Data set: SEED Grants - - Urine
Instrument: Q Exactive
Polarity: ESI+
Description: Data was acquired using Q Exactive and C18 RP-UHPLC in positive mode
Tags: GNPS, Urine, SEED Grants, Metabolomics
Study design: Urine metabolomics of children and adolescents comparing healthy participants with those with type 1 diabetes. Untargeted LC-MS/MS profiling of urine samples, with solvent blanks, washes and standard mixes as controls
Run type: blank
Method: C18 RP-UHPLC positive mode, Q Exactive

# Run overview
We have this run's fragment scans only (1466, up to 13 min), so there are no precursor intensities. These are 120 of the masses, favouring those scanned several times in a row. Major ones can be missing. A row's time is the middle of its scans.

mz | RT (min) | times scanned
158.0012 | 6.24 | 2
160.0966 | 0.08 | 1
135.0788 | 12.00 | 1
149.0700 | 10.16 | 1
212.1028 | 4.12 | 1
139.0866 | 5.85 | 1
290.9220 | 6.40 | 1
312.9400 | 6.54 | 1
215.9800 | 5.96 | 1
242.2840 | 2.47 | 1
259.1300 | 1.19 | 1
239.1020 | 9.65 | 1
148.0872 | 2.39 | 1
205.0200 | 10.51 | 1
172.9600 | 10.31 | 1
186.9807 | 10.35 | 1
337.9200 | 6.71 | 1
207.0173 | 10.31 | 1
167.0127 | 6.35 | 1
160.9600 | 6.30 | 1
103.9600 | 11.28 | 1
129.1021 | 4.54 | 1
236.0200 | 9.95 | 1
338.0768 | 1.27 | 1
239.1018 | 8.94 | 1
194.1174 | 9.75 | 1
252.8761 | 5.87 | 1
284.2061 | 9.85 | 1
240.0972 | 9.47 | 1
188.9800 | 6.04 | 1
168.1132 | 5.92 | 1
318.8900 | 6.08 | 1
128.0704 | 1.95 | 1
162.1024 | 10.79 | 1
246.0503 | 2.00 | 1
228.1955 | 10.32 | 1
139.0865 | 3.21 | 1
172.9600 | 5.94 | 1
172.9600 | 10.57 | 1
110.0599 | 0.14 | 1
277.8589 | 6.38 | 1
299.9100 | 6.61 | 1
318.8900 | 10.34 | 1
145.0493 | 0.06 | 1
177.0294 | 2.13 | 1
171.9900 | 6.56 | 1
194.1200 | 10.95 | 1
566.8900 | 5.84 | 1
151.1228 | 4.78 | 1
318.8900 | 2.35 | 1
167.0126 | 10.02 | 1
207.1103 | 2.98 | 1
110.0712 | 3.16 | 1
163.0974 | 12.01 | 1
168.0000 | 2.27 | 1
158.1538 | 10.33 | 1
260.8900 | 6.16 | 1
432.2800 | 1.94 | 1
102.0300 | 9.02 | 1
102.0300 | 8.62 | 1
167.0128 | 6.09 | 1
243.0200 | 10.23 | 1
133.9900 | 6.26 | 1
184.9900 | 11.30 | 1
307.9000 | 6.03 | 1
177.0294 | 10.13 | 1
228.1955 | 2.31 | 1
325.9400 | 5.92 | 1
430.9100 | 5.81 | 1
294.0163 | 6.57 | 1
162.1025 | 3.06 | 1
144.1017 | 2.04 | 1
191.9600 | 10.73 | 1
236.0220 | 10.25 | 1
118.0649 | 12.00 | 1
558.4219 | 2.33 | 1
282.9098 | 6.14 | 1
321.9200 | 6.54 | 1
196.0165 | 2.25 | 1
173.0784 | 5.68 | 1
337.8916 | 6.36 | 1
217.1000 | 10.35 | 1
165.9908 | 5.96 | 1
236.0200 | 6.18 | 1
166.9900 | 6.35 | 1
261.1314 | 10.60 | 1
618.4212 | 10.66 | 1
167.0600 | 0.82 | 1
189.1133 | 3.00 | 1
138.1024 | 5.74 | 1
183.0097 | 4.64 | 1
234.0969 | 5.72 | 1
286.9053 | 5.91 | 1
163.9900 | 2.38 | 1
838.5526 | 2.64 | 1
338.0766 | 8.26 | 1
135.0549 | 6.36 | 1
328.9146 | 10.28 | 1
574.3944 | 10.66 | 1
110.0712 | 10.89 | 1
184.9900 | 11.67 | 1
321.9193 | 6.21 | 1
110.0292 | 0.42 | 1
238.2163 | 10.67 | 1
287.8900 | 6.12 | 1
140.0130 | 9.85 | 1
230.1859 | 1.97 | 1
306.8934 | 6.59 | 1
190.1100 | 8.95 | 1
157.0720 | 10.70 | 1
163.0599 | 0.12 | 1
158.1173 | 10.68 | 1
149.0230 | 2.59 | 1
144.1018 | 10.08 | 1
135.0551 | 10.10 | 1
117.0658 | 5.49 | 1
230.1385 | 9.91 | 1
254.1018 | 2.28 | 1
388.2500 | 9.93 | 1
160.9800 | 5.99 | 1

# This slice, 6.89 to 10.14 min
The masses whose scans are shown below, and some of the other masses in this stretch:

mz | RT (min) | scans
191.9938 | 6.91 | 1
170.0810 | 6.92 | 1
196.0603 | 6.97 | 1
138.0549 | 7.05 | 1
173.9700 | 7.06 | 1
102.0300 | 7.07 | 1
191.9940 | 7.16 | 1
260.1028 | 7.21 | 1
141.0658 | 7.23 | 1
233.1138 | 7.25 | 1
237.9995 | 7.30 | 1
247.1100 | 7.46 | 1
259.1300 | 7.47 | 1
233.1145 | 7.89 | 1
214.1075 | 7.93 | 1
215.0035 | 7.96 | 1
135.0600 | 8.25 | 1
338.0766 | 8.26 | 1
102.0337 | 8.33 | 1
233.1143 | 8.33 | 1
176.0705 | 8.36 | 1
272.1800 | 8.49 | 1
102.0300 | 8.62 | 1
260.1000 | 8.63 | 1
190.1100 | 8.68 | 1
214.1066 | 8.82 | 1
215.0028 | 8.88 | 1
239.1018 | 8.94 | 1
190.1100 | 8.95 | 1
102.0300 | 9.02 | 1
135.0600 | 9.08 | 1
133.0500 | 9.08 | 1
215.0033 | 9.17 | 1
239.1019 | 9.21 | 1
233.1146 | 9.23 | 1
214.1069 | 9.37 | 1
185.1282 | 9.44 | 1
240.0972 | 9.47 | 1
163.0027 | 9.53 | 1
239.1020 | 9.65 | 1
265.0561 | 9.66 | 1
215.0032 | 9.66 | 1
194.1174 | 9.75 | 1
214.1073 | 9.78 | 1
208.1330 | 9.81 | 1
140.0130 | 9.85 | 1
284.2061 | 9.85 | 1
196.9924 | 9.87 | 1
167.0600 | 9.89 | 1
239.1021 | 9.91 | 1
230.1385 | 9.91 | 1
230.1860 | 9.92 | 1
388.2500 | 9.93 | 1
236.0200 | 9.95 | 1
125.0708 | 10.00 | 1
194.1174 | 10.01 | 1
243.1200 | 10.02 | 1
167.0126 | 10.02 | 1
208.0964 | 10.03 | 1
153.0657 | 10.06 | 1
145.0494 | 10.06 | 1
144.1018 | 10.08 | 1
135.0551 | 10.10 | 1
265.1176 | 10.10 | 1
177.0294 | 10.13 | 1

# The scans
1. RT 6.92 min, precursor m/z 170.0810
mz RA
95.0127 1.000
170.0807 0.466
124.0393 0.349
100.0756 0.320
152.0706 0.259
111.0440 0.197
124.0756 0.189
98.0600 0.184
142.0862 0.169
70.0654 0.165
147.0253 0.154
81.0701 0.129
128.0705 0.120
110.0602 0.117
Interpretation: Composition C8H12NO3+; not identified further.
Fragment ions: 170.0807 = precursor; 152.0706 = C8H10NO2+ (H2O lost); 142.0862 = C7H12NO2+ (CO lost); 128.0705 = C6H10NO2+ (C2H2O lost); 124.0756 = C7H10NO+ (CH2O2 lost); 124.0393 = C6H6NO2+ (C2H6O lost); 111.0440 = C6H7O2+ (C2H5NO lost); 110.0602 = C6H8NO+ (C2H4O2 lost); 100.0756 = C5H10NO+ (C3H2O2 lost); 98.0600 = C5H8NO+ (C3H4O2 lost); 95.0127 = C5H3O2+ (C3H9NO lost); 81.0701 = C6H9+ (C2H3NO3 lost); 70.0654 = C4H8N+

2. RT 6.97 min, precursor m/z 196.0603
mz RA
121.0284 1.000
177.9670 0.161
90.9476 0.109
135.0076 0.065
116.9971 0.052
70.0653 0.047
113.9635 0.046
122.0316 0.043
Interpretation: Composition C9H10NO4+; not identified further.
Fragment ions: 121.0284 = C7H5O2+ (C2H5NO2 lost)

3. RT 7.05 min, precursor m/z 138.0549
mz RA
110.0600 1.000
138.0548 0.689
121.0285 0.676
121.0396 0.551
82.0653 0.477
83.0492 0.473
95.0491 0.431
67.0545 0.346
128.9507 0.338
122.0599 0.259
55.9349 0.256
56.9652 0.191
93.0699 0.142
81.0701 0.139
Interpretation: Composition C7H8NO2+; not identified further.
Fragment ions: 138.0548 = precursor; 121.0285 = C7H5O2+ (NH3 lost); 110.0600 = C6H8NO+ (CO lost); 95.0491 = C6H7O+ (HNCO lost); 83.0492 = C5H7O+ (C2HNO lost); 82.0653 = C5H8N+ (C2O2 lost); 67.0545 = C5H7+ (C2HNO2 lost)

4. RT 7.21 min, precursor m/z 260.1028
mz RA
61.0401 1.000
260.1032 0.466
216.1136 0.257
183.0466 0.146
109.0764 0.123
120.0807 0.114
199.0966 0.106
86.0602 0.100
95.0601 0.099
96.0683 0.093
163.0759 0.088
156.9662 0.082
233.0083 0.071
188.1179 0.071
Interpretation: Losses from the precursor: CO2 to 216.1136. Candidate ion formulas, none certain: C13H14N3O3+, score 0.77. If right, neutral C13H13N3O3, [M+H]+. Assuming C13H14N3O3+: fragment formulas: 216.1136 C12H14N3O+, 188.1179 C11H14N3+, 163.0759 C10H11O2+, 120.0807 C8H10N+, 109.0764 C6H9N2+, 95.0601 C5H7N2+, 86.0602 C4H8NO+.

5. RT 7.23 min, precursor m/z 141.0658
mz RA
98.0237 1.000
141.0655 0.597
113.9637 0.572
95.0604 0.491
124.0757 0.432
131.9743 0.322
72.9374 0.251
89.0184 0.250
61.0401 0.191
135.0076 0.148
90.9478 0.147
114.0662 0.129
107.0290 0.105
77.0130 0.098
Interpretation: C6H9N2O2+; most likely C6H8N2O2 as [M+H]+. No structure assigned.

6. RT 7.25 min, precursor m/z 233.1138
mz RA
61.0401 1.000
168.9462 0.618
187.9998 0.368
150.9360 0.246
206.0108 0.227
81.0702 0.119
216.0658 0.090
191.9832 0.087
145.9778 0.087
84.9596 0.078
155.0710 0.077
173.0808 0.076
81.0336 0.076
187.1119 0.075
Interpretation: Low-mass fragments fit 155.0710 C8H11O3+, 81.0702 C6H9+, 81.0336 C5H5O+.

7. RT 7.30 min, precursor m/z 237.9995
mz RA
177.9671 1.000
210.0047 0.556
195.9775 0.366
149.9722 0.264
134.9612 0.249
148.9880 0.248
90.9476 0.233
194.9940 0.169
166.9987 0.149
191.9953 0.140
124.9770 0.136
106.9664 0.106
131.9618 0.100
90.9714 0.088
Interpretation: Reads as inorganic or metal-containing ion.

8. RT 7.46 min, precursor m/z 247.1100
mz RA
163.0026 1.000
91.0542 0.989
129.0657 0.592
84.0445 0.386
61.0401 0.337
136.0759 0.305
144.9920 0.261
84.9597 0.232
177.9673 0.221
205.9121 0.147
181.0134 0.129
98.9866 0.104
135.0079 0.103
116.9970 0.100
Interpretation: Low-mass fragments fit 129.0657 C5H9N2O2+, 91.0542 C7H7+, 84.0445 C4H6NO+. Often a marker: 91.0542 (benzyl or tropylium), 84.0445 (glutamate or glutamine fragment); isomers are possible.

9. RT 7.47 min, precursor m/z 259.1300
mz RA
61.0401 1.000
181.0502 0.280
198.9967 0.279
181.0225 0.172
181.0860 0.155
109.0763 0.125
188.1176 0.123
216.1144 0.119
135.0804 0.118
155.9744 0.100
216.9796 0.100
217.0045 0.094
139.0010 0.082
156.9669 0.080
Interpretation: Low-mass fragments fit 135.0804 C9H11O+, 109.0763 C6H9N2+.

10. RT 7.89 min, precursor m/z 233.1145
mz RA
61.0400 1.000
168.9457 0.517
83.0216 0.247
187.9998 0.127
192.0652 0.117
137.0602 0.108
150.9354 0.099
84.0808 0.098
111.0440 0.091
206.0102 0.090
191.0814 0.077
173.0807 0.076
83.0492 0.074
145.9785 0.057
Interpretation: Low-mass fragments fit 137.0602 C8H9O2+, 111.0440 C6H7O2+, 84.0808 C5H10N+, 83.0492 C5H7O+.

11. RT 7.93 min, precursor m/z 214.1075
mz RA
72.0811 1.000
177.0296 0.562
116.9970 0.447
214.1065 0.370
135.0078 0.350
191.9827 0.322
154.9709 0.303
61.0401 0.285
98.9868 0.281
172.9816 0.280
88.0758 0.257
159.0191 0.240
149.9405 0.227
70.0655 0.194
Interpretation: Tentative composition C10H16NO4+. Much of the strong signal is not assigned to this ion.

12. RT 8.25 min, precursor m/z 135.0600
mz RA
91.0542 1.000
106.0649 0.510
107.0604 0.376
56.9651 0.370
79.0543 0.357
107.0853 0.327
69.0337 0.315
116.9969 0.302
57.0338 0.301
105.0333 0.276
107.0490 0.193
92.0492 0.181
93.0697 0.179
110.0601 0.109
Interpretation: Low-mass fragments fit 57.0338 C3H5O+.

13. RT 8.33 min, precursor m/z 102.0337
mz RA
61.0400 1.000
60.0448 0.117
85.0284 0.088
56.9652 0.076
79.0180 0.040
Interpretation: No annotation.

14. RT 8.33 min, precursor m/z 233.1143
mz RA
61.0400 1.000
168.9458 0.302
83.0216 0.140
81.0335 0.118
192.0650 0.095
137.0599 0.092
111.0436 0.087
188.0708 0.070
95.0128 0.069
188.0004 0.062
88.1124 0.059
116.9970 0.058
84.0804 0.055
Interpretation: Low-mass fragments fit 95.0128 C5H3O2+, 88.1124 C5H14N+, 84.0804 C5H10N+, 81.0335 C5H5O+.

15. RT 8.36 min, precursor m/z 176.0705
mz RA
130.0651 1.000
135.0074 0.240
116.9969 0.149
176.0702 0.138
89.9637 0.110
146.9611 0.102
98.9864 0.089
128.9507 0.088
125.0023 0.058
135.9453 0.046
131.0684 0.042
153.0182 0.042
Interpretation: C10H10NO2+; most likely C10H9NO2 as [M+H]+. No structure assigned.
Fragment ions: 176.0702 = precursor; 130.0651 = C9H8N+ (CH2O2 lost)
Candidates for C10H9NO2 [M+H]+, with the chance of each: 37% Indole-3-acetic acid, O=C(O)Cc1c[nH]c2ccccc12; 63% other

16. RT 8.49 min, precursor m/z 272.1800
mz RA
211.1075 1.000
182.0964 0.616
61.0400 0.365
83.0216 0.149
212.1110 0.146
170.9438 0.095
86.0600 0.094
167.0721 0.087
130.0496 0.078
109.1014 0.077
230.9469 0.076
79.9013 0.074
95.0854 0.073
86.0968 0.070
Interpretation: Low-mass fragments fit 109.1014 C8H13+, 95.0854 C7H11+, 86.0968 C5H12N+, 86.0600 C4H8NO+.

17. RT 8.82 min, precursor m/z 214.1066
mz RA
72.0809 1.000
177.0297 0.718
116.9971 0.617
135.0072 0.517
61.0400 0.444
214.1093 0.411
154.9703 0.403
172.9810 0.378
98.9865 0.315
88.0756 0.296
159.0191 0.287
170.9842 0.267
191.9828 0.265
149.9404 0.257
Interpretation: Tentative composition C10H16NO4+. Much of the strong signal is not assigned to this ion.

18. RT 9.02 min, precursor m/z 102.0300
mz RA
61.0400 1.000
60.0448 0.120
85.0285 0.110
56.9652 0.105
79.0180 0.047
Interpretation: Low-mass fragments fit 85.0285 C4H5O2+.

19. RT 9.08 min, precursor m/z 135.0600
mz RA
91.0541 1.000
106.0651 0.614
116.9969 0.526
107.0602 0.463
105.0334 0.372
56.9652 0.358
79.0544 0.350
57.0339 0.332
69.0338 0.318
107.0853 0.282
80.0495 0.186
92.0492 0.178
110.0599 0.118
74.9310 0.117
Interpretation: Low-mass fragments fit 57.0339 C3H5O+.

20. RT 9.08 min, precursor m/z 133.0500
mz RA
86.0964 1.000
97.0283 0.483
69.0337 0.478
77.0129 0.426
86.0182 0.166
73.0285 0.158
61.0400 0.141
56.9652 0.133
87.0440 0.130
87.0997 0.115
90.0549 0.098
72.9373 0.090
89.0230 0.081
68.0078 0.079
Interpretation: Losses from the precursor: 2 H2O to 97.0283, CH2O2 to 87.0440, C2H4O2 to 73.0285, CH2O2 + H2O to 69.0337. Low-mass fragments fit 89.0230 C3H5O3+, 87.0440 C4H7O2+, 73.0285 C3H5O2+, 69.0337 C4H5O+.

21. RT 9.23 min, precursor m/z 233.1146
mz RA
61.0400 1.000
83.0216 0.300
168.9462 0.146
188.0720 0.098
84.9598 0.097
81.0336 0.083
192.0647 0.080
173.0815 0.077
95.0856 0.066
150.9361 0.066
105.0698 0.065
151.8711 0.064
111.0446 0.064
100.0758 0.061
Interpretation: Low-mass fragments fit 111.0446 C6H7O2+, 105.0698 C8H9+, 100.0758 C5H10NO+, 95.0856 C7H11+, 81.0336 C5H5O+.

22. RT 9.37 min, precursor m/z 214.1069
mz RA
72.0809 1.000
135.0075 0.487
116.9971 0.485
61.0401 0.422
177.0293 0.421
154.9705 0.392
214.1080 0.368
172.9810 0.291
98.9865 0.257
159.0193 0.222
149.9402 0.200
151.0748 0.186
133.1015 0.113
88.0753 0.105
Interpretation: Tentative composition C10H16NO4+. Much of the strong signal is not assigned to this ion.

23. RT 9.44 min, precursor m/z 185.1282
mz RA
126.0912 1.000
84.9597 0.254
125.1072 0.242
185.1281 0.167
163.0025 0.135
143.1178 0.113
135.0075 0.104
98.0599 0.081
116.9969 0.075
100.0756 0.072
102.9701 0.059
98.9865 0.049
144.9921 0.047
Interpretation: C9H17N2O2+; most likely C9H16N2O2 as [M+H]+. No structure assigned.
Fragment ions: 185.1281 = precursor; 143.1178 = C7H15N2O+ (C2H2O lost); 126.0912 = C7H12NO+ (C2H5NO lost); 125.1072 = C7H13N2+ (C2H4O2 lost); 100.0756 = C5H10NO+ (C4H7NO lost); 98.0599 = C5H8NO+ (C4H9NO lost)
Candidates for C9H16N2O2 [M+H]+, with the chance of each: 34% N-[3-(2-oxopyrrolidin-1-yl)propyl]acetamide, CC(=O)NCCCN1CCCC1=O; 66% other

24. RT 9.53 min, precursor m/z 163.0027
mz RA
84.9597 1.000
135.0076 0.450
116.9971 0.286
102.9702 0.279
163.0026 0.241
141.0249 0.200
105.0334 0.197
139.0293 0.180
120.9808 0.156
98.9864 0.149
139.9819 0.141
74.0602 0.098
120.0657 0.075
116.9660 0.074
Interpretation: Probably not a sample metabolite as such: calcium adduct ion, CaC3H6N3ONa+.

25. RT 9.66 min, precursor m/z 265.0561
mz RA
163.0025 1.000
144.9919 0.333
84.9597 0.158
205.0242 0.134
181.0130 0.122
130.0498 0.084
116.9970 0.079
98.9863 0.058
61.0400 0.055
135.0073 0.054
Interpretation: Low-mass fragments fit 130.0498 C5H8NO3+. Candidate ion formulas, none certain: C6H15N2NaO6P+, score 0.10.

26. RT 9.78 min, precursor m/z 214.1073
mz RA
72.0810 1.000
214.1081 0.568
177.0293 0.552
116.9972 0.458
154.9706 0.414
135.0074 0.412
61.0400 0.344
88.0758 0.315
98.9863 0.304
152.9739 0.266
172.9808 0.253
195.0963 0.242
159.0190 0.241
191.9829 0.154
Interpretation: Tentative composition C10H16NO4+. Much of the strong signal is not assigned to this ion.

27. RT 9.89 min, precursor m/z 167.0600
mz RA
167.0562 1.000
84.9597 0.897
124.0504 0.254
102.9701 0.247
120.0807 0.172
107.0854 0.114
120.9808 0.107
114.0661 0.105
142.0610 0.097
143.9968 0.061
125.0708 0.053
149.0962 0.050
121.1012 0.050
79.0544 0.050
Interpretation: Not annotated.

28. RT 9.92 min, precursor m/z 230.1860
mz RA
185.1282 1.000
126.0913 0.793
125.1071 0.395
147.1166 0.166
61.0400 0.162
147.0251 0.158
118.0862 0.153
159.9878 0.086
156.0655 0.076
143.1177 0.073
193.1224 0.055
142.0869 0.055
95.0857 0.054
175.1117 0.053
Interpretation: Tentative composition C11H24N3O2+.
Fragment ions: 185.1282 = C9H17N2O2+ (C2H7N lost); 143.1177 = C7H15N2O+ (C4H9NO lost); 142.0869 = C7H12NO2+ (C4H12N2 lost); 126.0913 = C7H12NO+; 125.1071 = C7H13N2+; 118.0862 = C5H12NO2+; 95.0857 = C7H11+

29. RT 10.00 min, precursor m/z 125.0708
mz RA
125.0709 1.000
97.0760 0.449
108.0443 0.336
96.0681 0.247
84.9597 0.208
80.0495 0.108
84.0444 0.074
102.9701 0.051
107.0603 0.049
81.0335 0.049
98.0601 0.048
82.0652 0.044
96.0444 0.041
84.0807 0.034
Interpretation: Composition C6H9N2O+; not identified further.
Fragment ions: 125.0709 = precursor; 108.0443 = C6H6NO+ (NH3 lost); 107.0603 = C6H7N2+ (H2O lost); 98.0601 = C5H8NO+ (HCN lost); 97.0760 = C5H9N2+ (CO lost); 96.0444 = C5H6NO+ (CH3N lost); 84.0444 = C4H6NO+ (C2H3N lost); 82.0652 = C5H8N+ (HNCO lost); 81.0335 = C5H5O+ (CH4N2 lost); 80.0495 = C5H6N+ (CH3NO lost)

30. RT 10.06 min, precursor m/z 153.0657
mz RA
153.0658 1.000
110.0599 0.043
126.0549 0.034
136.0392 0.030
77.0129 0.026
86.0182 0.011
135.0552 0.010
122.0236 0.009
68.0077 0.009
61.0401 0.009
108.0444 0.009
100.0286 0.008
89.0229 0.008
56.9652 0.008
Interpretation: Composition C7H9N2O2+; not identified further.
Fragment ions: 153.0658 = precursor; 136.0392 = C7H6NO2+ (NH3 lost); 135.0552 = C7H7N2O+ (H2O lost); 126.0549 = C6H8NO2+ (HCN lost); 122.0236 = C6H4NO2+ (CH5N lost); 110.0599 = C6H8NO+ (HNCO lost); 108.0444 = C6H6NO+ (CH3NO lost); 77.0129 = C4HN2+ (C3H8O2 lost)

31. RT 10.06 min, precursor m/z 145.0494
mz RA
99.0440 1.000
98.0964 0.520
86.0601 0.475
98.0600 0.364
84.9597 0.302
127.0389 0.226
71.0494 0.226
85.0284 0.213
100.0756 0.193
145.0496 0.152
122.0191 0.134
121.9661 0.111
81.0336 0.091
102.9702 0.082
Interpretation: Composition C6H9O4+; not identified further.

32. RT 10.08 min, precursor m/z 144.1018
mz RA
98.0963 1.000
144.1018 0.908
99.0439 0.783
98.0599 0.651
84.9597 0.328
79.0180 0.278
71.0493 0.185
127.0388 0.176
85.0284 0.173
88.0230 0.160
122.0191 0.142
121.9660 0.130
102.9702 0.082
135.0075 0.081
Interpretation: Composition C7H14NO2+; not identified further.
Fragment ions: 144.1018 = precursor; 99.0439 = C5H7O2+ (C2H7N lost); 98.0963 = C6H12N+ (CH2O2 lost); 98.0599 = C5H8NO+ (C2H6O lost); 85.0284 = C4H5O2+ (C3H9N lost); 79.0180 = C5H3O+; 71.0493 = C4H7O+ (C3H7NO lost)

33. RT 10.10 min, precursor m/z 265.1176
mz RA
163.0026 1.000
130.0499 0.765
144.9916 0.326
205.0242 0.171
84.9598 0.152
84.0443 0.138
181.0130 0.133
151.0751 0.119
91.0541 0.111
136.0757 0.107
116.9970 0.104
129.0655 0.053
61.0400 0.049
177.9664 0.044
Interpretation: [M+H]+ of C13H16N2O4; probably Phenylacetylglutamine, NC(=O)CCC(NC(=O)Cc1ccccc1)C(=O)O or a near isomer. Class: Carboxylic acids and derivatives.
Fragment ions: 151.0751 = C9H11O2+; 136.0757 = C8H10NO+; 130.0499 = C5H8NO3+; 129.0655 = C5H9N2O2+; 91.0541 = C7H7+; 84.0443 = C4H6NO+
Candidates for C13H16N2O4 [M+H]+, with the chance of each: 45% Phenylacetylglutamine, NC(=O)CCC(NC(=O)Cc1ccccc1)C(=O)O; 55% other

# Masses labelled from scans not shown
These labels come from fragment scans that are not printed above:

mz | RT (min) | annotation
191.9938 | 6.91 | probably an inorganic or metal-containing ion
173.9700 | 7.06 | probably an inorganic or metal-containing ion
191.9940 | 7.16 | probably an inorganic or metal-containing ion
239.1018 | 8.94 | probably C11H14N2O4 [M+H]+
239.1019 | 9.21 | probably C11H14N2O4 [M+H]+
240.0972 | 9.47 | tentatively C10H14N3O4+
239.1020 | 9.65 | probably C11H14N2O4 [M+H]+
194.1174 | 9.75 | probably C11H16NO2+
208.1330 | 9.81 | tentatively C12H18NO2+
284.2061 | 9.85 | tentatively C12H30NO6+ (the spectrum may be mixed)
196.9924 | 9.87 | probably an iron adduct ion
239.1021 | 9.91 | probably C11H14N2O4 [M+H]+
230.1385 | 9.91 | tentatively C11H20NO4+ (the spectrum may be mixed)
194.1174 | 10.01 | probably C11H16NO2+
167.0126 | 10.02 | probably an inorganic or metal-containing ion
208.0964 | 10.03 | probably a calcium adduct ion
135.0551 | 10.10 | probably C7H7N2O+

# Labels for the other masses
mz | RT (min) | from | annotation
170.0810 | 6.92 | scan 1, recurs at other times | C8H12NO3+ (perhaps background, or a peak's tail)
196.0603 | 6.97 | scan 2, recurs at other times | C9H10NO4+ (perhaps background, or a peak's tail)
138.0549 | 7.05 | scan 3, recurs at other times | C7H8NO2+ (perhaps background, or a peak's tail)
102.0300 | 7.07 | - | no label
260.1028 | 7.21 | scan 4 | no label
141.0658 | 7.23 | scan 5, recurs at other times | probably C6H8N2O2 [M+H]+ (perhaps background, or a peak's tail)
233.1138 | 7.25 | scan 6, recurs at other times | no label (perhaps background, or a peak's tail)
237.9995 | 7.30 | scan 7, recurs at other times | probably an inorganic or metal-containing ion (perhaps background, or a peak's tail)
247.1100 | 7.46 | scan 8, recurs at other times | no label (perhaps background, or a peak's tail)
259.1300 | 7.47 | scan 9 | no label
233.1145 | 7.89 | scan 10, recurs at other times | no label (perhaps background, or a peak's tail)
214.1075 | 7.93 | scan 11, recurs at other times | tentatively C10H16NO4+ (the spectrum may be mixed) (perhaps background, or a peak's tail)
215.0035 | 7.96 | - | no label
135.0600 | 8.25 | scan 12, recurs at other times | no label (perhaps background, or a peak's tail)
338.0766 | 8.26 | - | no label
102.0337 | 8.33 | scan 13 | no label
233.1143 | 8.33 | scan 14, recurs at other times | no label (perhaps background, or a peak's tail)
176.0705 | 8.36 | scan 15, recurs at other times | probably C10H9NO2 [M+H]+ (perhaps background, or a peak's tail)
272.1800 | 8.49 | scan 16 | no label
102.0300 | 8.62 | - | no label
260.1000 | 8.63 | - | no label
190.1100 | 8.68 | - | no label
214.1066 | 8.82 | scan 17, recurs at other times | tentatively C10H16NO4+ (the spectrum may be mixed) (perhaps background, or a peak's tail)
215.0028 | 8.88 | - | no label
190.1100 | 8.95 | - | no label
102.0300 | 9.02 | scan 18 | no label
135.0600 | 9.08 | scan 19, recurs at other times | no label (perhaps background, or a peak's tail)
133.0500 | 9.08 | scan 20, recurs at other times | no label (perhaps background, or a peak's tail)
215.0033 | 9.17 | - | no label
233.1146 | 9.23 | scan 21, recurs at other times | no label (perhaps background, or a peak's tail)
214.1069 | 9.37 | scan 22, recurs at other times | tentatively C10H16NO4+ (the spectrum may be mixed) (perhaps background, or a peak's tail)
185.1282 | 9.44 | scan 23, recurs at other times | probably C9H16N2O2 [M+H]+ (perhaps background, or a peak's tail)
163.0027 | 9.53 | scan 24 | probably a calcium adduct ion
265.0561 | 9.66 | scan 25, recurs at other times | no label (perhaps background, or a peak's tail)
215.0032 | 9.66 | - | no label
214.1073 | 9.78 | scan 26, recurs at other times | tentatively C10H16NO4+ (the spectrum may be mixed) (perhaps background, or a peak's tail)
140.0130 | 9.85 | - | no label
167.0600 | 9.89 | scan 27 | no label
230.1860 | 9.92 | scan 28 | tentatively C11H24N3O2+
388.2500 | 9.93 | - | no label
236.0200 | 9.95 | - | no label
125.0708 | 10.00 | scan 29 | C6H9N2O+
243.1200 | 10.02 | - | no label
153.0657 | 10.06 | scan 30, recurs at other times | C7H9N2O2+ (perhaps background, or a peak's tail)
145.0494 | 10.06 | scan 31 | probably C6H9O4+
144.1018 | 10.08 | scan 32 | C7H14NO2+
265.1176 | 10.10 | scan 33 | likely Phenylacetylglutamine or an isomer, C13H16N2O4 [M+H]+
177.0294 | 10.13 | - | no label